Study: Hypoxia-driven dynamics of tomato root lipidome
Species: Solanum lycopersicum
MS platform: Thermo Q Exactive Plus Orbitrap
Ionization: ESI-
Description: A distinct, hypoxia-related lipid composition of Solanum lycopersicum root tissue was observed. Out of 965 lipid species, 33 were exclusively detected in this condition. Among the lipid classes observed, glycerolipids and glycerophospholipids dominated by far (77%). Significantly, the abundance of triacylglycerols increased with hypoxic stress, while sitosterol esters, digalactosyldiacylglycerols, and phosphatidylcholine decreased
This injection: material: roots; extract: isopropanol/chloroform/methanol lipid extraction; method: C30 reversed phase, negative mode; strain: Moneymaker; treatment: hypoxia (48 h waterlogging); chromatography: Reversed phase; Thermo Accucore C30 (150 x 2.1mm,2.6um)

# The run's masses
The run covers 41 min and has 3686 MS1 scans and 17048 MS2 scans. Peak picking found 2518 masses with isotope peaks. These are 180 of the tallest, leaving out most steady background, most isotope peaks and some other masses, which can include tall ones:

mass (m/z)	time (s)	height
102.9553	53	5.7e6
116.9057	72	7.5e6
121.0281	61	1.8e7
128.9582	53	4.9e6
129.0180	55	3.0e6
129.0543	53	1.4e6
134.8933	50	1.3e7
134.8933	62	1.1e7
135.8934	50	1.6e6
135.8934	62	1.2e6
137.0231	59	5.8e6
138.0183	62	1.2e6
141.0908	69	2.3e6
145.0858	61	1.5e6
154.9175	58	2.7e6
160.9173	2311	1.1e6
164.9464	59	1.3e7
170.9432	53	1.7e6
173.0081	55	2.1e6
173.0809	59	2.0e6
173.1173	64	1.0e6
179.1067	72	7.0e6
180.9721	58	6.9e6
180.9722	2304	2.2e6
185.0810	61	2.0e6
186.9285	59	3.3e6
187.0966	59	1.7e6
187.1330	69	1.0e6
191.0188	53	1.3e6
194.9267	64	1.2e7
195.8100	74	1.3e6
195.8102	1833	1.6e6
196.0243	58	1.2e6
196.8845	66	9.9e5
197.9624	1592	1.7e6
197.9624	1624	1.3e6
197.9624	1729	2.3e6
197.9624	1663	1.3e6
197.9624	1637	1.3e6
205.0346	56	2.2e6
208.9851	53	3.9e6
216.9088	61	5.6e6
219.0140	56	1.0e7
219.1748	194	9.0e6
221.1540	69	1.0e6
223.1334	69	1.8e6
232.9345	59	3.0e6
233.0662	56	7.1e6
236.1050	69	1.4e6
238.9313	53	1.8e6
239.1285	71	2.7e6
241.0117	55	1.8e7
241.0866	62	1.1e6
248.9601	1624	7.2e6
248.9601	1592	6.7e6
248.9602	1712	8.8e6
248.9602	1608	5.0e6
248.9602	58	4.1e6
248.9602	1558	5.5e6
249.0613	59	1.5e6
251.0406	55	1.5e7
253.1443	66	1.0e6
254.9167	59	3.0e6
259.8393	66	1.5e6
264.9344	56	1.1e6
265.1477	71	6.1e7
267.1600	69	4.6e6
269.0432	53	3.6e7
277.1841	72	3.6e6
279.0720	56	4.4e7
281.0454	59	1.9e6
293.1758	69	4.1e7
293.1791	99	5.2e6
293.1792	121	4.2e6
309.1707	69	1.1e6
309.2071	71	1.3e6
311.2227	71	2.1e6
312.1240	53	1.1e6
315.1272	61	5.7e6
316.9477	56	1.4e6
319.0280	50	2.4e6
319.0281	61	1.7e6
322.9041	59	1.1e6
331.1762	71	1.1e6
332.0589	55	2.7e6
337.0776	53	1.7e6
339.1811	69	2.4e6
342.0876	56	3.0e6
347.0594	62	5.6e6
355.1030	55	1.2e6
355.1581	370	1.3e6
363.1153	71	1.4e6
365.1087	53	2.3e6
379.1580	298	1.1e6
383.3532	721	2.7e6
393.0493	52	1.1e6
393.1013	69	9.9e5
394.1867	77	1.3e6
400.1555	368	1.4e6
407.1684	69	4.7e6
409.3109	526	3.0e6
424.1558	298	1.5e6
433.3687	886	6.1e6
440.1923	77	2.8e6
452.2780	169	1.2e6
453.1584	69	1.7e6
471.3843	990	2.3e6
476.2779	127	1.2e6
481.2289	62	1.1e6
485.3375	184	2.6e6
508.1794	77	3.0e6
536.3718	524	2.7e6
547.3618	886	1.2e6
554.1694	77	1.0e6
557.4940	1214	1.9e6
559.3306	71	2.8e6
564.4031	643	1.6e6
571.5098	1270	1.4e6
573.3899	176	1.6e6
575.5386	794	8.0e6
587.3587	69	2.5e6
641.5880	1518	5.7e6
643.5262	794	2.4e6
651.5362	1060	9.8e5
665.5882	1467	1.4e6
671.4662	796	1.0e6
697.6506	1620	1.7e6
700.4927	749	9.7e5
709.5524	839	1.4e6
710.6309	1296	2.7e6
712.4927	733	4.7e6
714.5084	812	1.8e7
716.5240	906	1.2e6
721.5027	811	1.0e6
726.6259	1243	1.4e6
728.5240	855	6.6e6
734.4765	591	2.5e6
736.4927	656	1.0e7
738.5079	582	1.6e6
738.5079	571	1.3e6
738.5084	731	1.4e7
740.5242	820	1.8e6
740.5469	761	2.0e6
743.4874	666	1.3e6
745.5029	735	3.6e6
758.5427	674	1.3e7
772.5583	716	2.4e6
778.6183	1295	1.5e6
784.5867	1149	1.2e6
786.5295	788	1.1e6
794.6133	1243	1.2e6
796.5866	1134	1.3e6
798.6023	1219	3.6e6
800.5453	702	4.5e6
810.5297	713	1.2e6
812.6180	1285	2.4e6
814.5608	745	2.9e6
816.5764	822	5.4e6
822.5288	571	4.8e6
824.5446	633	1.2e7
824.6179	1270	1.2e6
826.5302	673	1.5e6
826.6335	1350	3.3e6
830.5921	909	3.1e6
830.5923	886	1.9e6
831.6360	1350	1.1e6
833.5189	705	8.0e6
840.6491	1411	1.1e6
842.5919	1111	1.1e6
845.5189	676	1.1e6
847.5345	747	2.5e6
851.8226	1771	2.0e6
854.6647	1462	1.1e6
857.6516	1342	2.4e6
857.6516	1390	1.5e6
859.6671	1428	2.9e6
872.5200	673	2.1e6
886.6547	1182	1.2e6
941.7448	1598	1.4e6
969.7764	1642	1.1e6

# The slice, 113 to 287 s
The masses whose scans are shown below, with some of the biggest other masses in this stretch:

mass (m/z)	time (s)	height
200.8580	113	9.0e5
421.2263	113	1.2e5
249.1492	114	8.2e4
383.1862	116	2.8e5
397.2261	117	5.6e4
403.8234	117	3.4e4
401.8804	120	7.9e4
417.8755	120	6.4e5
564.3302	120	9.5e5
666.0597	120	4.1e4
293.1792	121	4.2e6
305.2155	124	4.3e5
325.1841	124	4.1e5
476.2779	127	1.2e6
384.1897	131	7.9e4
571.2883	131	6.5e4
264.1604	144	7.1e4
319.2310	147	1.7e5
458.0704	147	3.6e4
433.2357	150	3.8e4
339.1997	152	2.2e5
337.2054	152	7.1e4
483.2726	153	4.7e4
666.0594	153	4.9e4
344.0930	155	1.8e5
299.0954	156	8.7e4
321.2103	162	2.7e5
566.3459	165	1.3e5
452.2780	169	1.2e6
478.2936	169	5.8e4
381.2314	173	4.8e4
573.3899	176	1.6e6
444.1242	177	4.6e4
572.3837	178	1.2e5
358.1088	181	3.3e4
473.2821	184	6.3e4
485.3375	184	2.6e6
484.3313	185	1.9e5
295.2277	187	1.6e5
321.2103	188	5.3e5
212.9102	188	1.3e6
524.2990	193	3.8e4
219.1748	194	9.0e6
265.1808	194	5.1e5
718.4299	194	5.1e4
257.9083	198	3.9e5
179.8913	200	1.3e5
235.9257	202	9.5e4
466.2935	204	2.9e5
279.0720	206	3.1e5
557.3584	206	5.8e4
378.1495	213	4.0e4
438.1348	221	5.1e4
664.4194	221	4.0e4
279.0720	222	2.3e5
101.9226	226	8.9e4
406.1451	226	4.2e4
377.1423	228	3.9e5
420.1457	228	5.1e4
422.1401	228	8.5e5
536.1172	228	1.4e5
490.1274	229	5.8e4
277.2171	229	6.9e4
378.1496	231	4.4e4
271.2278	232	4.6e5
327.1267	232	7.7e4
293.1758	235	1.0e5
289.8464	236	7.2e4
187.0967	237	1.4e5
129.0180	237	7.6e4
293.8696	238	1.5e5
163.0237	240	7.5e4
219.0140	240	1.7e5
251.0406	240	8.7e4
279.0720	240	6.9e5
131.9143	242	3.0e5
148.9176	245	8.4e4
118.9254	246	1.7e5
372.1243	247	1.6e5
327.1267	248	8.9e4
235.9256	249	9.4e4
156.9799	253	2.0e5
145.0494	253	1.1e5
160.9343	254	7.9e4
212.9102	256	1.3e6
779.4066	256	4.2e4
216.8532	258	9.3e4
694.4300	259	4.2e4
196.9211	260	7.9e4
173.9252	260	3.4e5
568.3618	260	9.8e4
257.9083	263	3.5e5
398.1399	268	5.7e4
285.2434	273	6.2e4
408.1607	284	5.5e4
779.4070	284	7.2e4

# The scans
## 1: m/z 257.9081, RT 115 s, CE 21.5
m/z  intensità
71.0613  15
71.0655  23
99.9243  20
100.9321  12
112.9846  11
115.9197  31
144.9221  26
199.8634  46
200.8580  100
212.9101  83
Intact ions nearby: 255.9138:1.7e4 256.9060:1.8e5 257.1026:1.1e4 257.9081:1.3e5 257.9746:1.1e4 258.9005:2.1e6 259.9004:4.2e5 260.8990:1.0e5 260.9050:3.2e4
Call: Likely inorganic or metal-containing ion.

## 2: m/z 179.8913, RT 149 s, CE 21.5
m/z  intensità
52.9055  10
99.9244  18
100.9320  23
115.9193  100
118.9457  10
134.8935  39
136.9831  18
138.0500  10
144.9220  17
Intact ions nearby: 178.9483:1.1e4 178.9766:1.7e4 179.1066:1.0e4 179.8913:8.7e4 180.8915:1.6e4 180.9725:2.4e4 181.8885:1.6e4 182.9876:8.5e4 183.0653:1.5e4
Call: Likely inorganic or metal-containing ion.

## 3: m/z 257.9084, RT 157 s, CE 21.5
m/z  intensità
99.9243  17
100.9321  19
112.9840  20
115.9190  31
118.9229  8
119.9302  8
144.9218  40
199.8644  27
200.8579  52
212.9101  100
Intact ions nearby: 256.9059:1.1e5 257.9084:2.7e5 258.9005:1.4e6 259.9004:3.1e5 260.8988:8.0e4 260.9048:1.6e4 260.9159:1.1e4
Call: Likely inorganic or metal-containing ion.

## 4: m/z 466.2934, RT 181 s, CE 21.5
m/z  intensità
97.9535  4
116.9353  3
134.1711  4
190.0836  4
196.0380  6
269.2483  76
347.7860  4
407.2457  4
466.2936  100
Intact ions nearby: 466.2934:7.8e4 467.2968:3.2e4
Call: Lipid: LPE 17:0 (C22H46NO7P, [M-H]-). The spectrum gives chain length, not branching or attachment site.
Peak formulas, by exact mass:
466.2936 C22H45NO7P- precursor
269.2483 C17H33O2- (C5H12NO5P lost)
196.0380 C5H11NO5P-

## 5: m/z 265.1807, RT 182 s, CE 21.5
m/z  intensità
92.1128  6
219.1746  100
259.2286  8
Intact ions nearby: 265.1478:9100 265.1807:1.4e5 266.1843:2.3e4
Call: Composition C16H25O3-; not identified further.
Peak formulas, by exact mass:
219.1746 C15H23O- (CH2O2 lost)

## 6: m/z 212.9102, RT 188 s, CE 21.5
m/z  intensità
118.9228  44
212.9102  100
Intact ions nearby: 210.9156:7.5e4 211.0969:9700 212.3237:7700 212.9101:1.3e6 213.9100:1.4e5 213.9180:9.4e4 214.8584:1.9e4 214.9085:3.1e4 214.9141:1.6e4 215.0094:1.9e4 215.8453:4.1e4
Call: Likely inorganic or metal-containing ion.

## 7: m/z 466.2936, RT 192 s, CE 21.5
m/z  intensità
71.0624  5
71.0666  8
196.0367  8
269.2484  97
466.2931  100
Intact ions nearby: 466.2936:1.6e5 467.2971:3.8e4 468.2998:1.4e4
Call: Fragments are those of a lysophosphatidylethanolamine. Mass fits LPE 17:0, C22H46NO7P, as [M-H]-. Branching and the place of the chain on the backbone are not determined.
Peak formulas, by exact mass:
466.2931 C22H45NO7P- precursor
269.2484 C17H33O2- (C5H12NO5P lost)

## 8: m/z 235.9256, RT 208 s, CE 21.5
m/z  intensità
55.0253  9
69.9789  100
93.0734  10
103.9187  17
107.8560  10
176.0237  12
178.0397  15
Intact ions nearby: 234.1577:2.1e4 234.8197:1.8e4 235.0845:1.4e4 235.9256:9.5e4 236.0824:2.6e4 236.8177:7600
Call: Likely inorganic or metal-containing ion. This scan alone may not settle the call.

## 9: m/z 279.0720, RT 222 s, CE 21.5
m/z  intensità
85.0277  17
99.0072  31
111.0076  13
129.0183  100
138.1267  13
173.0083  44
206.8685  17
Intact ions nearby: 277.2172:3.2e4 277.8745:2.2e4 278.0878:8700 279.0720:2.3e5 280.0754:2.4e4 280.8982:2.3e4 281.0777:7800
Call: Composition C10H15O9-; not identified further.
Peak formulas, by exact mass:
173.0083 C6H5O6- (C4H10O3 lost)
129.0183 C5H5O4- (C5H10O5 lost)

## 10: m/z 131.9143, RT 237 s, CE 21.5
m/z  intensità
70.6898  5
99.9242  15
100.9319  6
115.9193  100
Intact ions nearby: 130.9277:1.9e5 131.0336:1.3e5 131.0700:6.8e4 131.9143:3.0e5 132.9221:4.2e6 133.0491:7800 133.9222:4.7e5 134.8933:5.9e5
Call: Likely inorganic or metal-containing ion. This scan alone may not settle the call.

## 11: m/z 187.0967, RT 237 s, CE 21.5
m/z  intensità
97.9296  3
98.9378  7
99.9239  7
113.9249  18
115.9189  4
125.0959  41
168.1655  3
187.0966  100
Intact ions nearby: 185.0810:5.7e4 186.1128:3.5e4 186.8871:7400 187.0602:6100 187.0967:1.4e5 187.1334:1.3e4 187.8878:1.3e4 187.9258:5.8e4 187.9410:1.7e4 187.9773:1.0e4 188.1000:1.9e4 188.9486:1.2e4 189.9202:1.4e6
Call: Likely inorganic or metal-containing ion. This scan alone may not settle the call.

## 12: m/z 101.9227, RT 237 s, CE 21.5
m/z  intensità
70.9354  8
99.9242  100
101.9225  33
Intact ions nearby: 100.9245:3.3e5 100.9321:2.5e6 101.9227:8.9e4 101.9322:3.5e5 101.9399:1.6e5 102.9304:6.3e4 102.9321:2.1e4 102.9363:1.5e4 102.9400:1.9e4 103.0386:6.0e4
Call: Likely inorganic or metal-containing ion. This scan alone may not settle the call. The spectrum may be mixed.

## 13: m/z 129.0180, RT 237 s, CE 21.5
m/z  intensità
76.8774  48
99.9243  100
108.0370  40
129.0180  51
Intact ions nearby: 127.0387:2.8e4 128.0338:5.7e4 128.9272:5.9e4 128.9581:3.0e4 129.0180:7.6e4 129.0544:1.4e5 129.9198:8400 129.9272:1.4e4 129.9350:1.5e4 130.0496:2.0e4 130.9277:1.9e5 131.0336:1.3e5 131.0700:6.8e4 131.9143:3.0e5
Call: Likely inorganic or metal-containing ion. This scan alone may not settle the call. The spectrum may be mixed.

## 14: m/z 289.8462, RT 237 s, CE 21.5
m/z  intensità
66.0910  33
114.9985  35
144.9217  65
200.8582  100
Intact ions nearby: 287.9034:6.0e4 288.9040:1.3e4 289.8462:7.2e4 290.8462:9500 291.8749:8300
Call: Likely inorganic or metal-containing ion.

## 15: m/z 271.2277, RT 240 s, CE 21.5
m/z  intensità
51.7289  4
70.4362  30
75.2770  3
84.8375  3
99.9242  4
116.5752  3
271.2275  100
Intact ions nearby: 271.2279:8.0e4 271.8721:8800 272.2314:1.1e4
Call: Composition C16H31O3-; not identified further. This scan alone may not settle the call.

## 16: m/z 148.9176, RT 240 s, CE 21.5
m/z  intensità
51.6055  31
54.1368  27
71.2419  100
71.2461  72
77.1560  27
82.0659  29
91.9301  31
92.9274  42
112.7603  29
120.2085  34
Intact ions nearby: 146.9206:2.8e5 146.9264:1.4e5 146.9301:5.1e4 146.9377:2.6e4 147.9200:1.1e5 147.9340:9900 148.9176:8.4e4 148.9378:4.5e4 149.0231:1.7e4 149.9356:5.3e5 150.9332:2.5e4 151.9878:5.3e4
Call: Likely inorganic or metal-containing ion. This scan alone may not settle the call.

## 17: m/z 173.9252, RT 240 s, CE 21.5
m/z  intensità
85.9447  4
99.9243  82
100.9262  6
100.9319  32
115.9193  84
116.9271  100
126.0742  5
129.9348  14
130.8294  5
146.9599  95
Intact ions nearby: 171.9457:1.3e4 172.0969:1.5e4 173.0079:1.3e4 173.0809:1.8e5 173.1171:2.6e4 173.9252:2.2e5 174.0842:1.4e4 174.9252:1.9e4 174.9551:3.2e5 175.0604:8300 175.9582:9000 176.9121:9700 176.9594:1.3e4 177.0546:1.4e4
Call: Likely inorganic or metal-containing ion.

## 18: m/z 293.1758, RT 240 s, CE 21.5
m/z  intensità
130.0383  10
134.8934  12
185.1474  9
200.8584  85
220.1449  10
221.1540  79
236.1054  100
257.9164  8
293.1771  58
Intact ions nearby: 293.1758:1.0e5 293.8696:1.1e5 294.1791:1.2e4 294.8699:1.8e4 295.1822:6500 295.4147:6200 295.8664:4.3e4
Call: Ion C17H25O4-, likely [M-H]- of C17H26O4; structure open. This scan alone may not settle the call. The spectrum may be mixed.
Peak formulas, by exact mass:
293.1771 C17H25O4- precursor
236.1054 C13H16O4-•
221.1540 C14H21O2- (C3H4O2 lost)

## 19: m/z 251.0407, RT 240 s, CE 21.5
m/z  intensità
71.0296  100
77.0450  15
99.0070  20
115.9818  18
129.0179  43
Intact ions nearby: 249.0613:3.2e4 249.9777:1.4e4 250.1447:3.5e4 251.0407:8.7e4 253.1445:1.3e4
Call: Tentative composition C8H11O9-. This scan alone may not settle the call. Some main peaks are unassigned, so the spectrum may be mixed.

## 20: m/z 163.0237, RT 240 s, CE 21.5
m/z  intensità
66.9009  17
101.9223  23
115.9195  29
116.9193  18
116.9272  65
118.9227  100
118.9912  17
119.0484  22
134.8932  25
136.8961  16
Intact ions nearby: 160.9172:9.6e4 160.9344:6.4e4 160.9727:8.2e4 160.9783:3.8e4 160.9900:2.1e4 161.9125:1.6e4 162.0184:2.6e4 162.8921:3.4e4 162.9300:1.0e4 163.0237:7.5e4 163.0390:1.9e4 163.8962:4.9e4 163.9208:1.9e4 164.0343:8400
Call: Likely inorganic or metal-containing ion.

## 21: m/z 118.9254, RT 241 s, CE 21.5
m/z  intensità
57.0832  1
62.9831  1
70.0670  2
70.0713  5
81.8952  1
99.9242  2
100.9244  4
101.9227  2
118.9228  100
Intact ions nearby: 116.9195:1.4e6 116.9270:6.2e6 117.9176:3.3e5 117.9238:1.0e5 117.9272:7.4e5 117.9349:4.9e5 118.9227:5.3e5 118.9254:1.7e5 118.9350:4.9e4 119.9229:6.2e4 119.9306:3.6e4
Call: Likely inorganic or metal-containing ion.

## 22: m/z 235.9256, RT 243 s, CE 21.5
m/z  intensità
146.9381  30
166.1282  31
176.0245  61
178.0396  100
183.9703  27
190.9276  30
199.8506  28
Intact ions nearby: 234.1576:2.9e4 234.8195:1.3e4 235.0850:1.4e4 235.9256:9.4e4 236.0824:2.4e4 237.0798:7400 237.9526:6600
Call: Likely inorganic or metal-containing ion. This scan alone may not settle the call.

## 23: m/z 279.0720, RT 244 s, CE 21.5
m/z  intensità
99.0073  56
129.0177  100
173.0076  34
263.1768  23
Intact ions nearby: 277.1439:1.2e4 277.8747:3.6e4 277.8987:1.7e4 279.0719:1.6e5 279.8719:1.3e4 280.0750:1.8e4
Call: Tentative composition C10H15O9-. This scan alone may not settle the call. Some main peaks are unassigned, so the spectrum may be mixed.

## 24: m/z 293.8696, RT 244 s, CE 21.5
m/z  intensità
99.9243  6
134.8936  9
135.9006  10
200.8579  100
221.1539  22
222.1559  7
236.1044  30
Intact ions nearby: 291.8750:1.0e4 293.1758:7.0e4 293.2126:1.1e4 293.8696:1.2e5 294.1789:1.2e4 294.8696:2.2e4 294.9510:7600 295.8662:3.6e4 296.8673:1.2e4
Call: Likely inorganic or metal-containing ion.

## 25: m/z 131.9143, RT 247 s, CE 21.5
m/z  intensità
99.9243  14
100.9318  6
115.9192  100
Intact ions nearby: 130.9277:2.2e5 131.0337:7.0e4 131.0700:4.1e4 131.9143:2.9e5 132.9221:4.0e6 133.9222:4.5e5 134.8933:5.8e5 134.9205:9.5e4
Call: Likely inorganic or metal-containing ion. This scan alone may not settle the call.

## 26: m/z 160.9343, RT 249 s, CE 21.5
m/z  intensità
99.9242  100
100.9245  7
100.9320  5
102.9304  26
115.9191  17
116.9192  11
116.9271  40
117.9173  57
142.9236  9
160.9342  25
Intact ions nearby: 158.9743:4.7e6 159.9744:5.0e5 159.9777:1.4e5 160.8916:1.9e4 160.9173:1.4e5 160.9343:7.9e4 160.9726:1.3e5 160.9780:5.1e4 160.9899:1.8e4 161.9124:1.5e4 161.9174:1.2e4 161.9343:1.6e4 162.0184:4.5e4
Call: Likely inorganic or metal-containing ion. The spectrum may be mixed.

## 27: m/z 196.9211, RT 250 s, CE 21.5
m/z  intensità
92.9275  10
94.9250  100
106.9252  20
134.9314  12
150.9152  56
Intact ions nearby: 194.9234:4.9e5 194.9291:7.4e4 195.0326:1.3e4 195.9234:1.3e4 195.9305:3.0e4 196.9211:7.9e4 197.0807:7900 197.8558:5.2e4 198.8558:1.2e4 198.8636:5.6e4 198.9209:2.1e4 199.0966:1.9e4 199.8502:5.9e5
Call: Likely inorganic or metal-containing ion. This scan alone may not settle the call.

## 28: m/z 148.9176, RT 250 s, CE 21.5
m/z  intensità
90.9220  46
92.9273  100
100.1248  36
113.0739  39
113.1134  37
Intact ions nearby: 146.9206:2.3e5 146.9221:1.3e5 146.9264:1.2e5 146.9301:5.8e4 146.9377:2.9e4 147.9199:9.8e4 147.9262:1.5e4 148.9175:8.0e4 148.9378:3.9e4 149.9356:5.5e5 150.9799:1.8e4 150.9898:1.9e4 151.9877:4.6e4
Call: Likely inorganic or metal-containing ion. This scan alone may not settle the call.

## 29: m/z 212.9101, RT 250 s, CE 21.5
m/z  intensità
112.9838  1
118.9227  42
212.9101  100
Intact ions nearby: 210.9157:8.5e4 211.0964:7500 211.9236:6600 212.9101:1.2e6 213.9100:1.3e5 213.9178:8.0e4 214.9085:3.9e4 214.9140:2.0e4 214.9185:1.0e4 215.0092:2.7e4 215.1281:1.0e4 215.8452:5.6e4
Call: Likely inorganic or metal-containing ion.

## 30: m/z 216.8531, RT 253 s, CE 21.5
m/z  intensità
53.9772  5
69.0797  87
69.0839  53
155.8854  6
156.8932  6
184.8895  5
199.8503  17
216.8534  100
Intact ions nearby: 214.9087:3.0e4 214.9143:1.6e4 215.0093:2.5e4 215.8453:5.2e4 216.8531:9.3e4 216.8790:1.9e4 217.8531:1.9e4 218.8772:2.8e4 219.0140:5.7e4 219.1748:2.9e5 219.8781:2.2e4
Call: Likely inorganic or metal-containing ion.

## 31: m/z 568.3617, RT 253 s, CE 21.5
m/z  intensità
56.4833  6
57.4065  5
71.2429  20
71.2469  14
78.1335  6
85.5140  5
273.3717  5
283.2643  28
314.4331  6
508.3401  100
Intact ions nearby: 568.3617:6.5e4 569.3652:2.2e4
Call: Composition C27H55NO9P-; not identified further.
Peak formulas, by exact mass:
508.3401 C25H51NO7P- (C2H4O2 lost)
283.2643 C18H35O2-

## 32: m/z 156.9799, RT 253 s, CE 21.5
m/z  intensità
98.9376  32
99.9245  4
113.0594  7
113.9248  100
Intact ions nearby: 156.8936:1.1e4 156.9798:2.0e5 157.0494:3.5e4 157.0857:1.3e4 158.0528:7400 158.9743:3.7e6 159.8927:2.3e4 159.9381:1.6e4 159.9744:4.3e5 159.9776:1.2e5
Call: Likely inorganic or metal-containing ion.

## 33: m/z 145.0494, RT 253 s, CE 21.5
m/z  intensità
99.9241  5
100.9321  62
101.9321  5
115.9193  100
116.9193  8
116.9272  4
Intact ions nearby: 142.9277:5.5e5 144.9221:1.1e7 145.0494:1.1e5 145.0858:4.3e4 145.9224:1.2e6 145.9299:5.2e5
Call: Likely inorganic or metal-containing ion. The spectrum may be mixed.

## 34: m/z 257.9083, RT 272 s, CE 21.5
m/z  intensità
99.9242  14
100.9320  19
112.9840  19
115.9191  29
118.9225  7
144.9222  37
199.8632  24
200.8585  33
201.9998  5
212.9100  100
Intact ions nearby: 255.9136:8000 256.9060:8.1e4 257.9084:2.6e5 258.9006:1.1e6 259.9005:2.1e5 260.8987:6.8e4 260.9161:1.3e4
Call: Likely inorganic or metal-containing ion.

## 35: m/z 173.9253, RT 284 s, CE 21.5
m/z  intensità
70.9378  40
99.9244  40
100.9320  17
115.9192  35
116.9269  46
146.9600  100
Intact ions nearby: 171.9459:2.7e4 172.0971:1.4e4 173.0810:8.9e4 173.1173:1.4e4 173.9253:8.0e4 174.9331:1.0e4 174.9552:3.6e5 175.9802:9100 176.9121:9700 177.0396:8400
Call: Likely inorganic or metal-containing ion.

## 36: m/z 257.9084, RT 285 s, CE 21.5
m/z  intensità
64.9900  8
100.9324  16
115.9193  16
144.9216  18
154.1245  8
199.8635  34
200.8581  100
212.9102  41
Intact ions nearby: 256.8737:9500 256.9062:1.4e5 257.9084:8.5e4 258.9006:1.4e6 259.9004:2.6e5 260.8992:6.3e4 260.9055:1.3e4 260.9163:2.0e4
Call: Likely inorganic or metal-containing ion.

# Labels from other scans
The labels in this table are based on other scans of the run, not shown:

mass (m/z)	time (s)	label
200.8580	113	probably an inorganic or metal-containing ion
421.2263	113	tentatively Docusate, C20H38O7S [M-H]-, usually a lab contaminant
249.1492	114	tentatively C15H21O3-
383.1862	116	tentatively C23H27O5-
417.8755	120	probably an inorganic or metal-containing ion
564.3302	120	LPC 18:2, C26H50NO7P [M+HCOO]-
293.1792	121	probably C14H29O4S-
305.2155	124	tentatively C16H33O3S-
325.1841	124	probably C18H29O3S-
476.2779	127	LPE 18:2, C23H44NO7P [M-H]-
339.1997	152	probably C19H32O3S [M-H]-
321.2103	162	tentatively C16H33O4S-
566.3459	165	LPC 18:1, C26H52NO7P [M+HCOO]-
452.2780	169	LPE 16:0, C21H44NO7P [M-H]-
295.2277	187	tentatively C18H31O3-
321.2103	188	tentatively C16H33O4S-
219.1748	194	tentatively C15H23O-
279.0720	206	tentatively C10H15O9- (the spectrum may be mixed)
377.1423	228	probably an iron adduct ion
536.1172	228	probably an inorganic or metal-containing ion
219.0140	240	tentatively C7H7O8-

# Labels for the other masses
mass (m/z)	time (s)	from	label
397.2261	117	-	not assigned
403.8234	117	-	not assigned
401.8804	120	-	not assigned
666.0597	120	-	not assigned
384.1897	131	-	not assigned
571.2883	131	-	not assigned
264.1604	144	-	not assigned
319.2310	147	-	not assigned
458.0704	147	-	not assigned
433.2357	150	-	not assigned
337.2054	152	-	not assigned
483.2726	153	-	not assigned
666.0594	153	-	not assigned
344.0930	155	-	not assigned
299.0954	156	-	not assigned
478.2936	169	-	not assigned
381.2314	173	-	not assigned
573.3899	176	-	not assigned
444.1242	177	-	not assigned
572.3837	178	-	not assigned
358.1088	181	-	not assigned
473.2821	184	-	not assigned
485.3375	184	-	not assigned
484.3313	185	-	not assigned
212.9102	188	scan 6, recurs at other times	probably an inorganic or metal-containing ion (perhaps background, or a peak's tail)
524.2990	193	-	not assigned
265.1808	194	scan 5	C16H25O3-
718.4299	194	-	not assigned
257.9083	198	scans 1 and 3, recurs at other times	probably an inorganic or metal-containing ion (perhaps background, or a peak's tail)
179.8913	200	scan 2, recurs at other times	probably an inorganic or metal-containing ion (perhaps background, or a peak's tail)
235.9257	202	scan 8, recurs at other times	probably an inorganic or metal-containing ion (perhaps background, or a peak's tail)
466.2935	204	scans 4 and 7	LPE 17:0, C22H46NO7P [M-H]-
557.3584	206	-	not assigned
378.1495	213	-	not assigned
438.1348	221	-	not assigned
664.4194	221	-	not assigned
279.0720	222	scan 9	C10H15O9-
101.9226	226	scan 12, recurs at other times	probably an inorganic or metal-containing ion (perhaps background, or a peak's tail)
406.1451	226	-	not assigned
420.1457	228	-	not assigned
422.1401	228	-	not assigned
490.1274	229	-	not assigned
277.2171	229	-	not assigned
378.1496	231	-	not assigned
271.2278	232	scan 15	probably C16H31O3-
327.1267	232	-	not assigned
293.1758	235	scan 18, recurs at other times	probably C17H26O4 [M-H]- (the spectrum may be mixed) (perhaps background, or a peak's tail)
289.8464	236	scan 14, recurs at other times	probably an inorganic or metal-containing ion (perhaps background, or a peak's tail)
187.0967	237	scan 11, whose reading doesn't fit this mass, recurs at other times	not assigned (perhaps background, or a peak's tail)
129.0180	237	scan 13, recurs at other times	probably an inorganic or metal-containing ion (perhaps background, or a peak's tail)
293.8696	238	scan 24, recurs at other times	probably an inorganic or metal-containing ion (perhaps background, or a peak's tail)
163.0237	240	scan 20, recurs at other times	probably an inorganic or metal-containing ion (perhaps background, or a peak's tail)
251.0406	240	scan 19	tentatively C8H11O9- (the spectrum may be mixed)
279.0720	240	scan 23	tentatively C10H15O9- (the spectrum may be mixed)
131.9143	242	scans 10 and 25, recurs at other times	probably an inorganic or metal-containing ion (perhaps background, or a peak's tail)
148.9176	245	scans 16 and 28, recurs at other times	probably an inorganic or metal-containing ion (perhaps background, or a peak's tail)
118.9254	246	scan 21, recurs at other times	probably an inorganic or metal-containing ion (perhaps background, or a peak's tail)
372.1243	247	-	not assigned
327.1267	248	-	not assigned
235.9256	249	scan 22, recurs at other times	probably an inorganic or metal-containing ion (perhaps background, or a peak's tail)
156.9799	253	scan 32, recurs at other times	probably an inorganic or metal-containing ion (perhaps background, or a peak's tail)
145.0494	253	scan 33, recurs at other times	probably an inorganic or metal-containing ion (perhaps background, or a peak's tail)
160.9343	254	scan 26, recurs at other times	probably an inorganic or metal-containing ion (perhaps background, or a peak's tail)
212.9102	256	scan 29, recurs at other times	probably an inorganic or metal-containing ion (perhaps background, or a peak's tail)
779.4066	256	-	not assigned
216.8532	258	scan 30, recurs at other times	probably an inorganic or metal-containing ion (perhaps background, or a peak's tail)
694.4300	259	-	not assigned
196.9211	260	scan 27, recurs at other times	probably an inorganic or metal-containing ion (perhaps background, or a peak's tail)
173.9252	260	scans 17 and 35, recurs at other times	probably an inorganic or metal-containing ion (perhaps background, or a peak's tail)
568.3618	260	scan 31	C27H55NO9P-
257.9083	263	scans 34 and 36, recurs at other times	probably an inorganic or metal-containing ion (perhaps background, or a peak's tail)
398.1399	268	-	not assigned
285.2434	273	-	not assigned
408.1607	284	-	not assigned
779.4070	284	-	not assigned